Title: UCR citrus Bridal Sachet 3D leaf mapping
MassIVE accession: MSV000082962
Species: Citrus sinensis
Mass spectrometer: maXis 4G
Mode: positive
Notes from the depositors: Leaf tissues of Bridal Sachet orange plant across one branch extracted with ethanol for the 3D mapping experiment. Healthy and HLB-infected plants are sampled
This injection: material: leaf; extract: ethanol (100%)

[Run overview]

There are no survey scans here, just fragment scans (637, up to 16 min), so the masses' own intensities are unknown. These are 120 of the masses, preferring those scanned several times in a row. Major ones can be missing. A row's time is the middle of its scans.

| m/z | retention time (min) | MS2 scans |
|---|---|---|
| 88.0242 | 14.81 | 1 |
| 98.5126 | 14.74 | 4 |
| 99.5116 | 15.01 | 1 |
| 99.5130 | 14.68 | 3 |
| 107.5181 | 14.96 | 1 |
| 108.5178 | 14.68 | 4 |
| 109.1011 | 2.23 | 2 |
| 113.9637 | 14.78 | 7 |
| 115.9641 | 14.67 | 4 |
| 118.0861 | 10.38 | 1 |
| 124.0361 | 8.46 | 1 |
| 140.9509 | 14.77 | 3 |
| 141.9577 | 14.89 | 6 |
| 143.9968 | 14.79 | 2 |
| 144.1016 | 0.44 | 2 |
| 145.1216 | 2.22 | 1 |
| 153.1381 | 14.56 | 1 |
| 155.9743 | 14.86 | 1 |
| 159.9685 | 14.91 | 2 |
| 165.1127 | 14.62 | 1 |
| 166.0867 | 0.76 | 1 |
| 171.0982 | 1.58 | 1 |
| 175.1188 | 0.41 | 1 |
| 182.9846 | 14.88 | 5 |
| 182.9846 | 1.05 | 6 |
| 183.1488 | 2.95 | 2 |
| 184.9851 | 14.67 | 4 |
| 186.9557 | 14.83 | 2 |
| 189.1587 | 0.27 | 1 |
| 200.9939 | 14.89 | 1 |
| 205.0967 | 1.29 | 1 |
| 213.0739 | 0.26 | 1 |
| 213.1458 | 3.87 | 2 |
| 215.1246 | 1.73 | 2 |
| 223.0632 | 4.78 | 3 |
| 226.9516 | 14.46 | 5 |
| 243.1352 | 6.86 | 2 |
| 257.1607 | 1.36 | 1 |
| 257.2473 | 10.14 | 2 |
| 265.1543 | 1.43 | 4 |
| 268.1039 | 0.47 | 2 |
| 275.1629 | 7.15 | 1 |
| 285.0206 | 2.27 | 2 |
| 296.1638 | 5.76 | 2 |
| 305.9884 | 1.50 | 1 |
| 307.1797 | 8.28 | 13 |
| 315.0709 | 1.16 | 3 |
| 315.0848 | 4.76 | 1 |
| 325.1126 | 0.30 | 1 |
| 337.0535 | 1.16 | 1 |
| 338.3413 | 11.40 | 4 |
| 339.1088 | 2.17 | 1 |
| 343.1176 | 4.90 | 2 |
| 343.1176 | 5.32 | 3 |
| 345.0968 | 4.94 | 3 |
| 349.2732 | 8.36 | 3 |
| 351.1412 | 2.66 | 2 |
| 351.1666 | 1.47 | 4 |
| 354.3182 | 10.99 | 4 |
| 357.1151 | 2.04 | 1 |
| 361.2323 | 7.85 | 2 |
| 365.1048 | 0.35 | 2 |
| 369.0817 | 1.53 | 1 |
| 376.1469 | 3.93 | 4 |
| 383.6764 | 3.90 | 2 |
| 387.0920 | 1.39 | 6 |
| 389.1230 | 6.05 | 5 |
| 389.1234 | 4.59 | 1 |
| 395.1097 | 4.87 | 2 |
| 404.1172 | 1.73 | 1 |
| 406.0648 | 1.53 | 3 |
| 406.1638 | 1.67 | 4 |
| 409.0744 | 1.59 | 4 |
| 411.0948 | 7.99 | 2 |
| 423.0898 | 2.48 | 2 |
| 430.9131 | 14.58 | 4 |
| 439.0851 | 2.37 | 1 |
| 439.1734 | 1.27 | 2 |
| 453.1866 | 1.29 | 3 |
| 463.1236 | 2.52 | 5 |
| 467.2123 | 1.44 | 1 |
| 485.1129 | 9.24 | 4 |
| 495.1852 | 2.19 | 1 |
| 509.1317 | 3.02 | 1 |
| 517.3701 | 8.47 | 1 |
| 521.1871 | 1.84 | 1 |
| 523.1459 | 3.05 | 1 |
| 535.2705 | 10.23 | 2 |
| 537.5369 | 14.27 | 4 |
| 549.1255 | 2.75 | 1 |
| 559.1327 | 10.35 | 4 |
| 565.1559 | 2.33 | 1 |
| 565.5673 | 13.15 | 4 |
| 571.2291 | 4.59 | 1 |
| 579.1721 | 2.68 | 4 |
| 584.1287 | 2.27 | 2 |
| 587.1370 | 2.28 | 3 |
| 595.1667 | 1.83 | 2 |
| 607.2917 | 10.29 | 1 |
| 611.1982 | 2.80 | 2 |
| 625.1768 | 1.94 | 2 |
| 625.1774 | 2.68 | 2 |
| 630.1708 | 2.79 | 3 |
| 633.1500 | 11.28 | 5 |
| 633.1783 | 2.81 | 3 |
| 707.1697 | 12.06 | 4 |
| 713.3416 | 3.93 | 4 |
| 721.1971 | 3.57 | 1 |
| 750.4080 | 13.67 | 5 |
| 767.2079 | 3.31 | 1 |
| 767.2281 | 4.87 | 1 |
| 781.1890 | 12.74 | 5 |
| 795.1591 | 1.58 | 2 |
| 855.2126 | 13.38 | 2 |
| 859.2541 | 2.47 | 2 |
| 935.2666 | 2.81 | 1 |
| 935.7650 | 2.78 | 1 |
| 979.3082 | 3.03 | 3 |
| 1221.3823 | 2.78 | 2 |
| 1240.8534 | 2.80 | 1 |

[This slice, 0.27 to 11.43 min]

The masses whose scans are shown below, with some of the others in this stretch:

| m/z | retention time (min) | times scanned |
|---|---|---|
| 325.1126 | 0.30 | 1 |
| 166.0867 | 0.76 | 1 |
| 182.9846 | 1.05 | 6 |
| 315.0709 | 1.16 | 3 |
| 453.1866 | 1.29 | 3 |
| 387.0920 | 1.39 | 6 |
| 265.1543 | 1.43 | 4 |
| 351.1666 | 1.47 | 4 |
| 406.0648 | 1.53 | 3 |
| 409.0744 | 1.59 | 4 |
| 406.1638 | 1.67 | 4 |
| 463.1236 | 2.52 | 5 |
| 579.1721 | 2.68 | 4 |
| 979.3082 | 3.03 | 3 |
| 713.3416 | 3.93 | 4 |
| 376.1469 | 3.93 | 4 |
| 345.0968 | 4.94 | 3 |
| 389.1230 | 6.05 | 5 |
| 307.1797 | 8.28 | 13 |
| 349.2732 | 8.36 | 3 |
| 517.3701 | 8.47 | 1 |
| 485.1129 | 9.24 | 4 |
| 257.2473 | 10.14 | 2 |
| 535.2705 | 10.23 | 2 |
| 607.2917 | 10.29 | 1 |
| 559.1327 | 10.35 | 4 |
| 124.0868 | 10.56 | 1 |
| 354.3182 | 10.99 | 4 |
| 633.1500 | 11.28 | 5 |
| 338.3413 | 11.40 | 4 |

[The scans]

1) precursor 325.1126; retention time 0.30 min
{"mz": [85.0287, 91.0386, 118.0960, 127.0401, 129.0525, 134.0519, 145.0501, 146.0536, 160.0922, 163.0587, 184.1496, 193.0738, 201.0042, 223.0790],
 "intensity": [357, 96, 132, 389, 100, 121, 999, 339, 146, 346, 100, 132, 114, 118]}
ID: Composition C12H21O10+; not identified further. Estimated probability 1.00.
Peak assignments:
  85.0287 = C4H5O2+
  91.0386 = C3H7O3+
  145.0501 = C6H9O4+
  163.0587 = C6H11O5+
  223.0790 = C8H15O7+

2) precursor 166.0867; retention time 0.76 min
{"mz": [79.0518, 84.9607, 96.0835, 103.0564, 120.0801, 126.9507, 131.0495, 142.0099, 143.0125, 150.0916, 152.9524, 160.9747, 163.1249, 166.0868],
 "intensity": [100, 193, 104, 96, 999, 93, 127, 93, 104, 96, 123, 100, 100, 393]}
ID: Ion C9H12NO2+, likely [M+H]+ of C9H11NO2; structure open. Estimated probability 0.92.
Peak assignments:
  120.0801 = C8H10N+
  131.0495 = C9H7O+
  166.0868 = precursor
Possible structures (probability):
  Cinnamic acid, O=C(O)C=Cc1ccccc1 as [M+NH4]+ 13%
  Phenylalanine, NC(Cc1ccccc1)C(=O)O as [M+H]+ 7%
  not listed 80%

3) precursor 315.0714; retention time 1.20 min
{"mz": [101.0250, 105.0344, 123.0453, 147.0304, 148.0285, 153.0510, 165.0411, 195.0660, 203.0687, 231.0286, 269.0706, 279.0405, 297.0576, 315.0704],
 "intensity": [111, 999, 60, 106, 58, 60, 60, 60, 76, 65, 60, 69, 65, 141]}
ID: Composition C13H15O9+; not identified further. This ion alone may not settle the call. Estimated probability 0.95.
Peak assignments:
  105.0344 = C7H5O+
  195.0660 = C10H11O4+
  203.0687 = C12H11O3+
  231.0286 = C12H7O5+
  297.0576 = C13H13O8+
  315.0704 = precursor

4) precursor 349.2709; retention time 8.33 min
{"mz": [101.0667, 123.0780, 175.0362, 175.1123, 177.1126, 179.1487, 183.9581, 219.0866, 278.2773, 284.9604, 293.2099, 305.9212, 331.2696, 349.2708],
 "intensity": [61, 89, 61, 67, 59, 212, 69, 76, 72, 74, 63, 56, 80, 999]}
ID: Ion formula probably C22H37O3+. This scan alone may not settle the call.

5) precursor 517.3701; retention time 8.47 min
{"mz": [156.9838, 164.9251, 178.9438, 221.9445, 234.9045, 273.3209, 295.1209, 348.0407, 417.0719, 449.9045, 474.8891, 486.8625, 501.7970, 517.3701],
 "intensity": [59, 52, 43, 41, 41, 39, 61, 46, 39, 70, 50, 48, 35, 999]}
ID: Ion formula probably C26H54NaO8+. This ion alone may not settle the call.

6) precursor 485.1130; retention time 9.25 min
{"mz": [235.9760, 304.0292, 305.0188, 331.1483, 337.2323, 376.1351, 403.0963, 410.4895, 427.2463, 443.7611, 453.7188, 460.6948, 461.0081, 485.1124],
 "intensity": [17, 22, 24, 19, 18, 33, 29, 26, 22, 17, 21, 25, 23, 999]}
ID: Ion formula probably C23H21F3N2NaO3S+. This ion alone may not settle the call.

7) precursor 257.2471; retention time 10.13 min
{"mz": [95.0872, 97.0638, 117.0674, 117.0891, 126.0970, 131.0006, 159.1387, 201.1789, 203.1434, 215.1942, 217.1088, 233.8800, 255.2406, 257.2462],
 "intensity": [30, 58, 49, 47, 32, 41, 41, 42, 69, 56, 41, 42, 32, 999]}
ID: Ion formula probably C16H33O2+.

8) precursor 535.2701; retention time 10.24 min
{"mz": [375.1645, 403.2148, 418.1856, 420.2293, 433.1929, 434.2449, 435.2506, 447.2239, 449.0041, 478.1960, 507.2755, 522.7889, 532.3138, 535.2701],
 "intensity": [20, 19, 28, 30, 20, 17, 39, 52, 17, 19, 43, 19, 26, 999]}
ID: Neutral losses: CO to 507.2755.

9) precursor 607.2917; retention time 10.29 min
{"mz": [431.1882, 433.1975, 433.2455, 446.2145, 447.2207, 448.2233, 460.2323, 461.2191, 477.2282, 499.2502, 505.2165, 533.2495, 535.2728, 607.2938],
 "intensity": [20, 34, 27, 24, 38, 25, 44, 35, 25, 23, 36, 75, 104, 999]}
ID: Ion C36H39N4O5+, likely [M+H]+ of C36H38N4O5; structure open. Estimated probability 0.76. Likely class: Tetrapyrroles and derivatives. This scan alone may not settle the call.
Peak assignments:
  431.1882 = C28H23N4O+
  533.2495 = C33H33N4O3+
  535.2728 = C33H35N4O3+
  607.2938 = precursor

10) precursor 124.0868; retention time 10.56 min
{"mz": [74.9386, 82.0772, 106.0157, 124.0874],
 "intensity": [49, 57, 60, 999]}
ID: Composition C6H10N3+; not identified further. This scan alone may not settle the call.

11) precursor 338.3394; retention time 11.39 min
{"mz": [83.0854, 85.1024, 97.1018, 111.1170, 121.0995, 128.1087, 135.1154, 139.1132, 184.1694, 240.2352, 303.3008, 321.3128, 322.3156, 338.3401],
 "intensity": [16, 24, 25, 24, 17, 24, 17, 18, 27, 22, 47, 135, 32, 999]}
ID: Likely the lipid FA 22:1 amide (C22H43NO, [M+H]+). Estimated probability 0.74.
Peak assignments:
  83.0854 = C6H11+
  85.1024 = C6H13+
  97.1018 = C7H13+
  111.1170 = C8H15+
  121.0995 = C9H13+
  135.1154 = C10H15+
  184.1694 = C11H22NO+
  303.3008 = C22H39+
  321.3128 = C22H41O+
  338.3401 = precursor

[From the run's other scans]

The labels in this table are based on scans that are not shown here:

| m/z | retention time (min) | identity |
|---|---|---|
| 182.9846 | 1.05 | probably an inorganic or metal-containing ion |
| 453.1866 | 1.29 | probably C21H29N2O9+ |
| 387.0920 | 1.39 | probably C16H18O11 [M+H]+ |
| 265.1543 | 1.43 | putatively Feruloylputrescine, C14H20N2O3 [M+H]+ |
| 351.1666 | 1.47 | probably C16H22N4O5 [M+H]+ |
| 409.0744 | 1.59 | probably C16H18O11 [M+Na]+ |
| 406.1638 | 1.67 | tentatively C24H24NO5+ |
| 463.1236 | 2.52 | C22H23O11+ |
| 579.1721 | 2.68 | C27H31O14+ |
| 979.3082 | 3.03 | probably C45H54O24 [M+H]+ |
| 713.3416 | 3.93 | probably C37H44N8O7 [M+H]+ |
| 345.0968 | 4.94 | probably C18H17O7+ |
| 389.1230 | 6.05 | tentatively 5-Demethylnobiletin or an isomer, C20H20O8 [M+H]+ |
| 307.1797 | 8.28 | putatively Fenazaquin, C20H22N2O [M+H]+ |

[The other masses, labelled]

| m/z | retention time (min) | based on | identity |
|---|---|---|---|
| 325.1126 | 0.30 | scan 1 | C12H21O10+ |
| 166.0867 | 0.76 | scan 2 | probably C9H11NO2 [M+H]+ |
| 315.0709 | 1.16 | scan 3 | probably C13H15O9+ |
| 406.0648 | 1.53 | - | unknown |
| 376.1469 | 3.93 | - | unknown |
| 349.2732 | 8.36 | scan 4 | tentatively C22H37O3+ |
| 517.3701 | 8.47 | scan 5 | tentatively C26H54NaO8+ |
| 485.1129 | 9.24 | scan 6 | tentatively C23H21F3N2NaO3S+ |
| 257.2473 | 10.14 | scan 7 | tentatively C16H33O2+ |
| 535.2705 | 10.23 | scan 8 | unknown |
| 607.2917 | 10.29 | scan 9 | probably C36H38N4O5 [M+H]+ |
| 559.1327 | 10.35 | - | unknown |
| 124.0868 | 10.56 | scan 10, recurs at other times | probably C6H10N3+ (perhaps background, or a peak's tail) |
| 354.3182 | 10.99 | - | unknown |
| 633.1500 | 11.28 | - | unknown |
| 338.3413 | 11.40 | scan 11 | likely FA 22:1 amide, C22H43NO [M+H]+, usually a lab contaminant |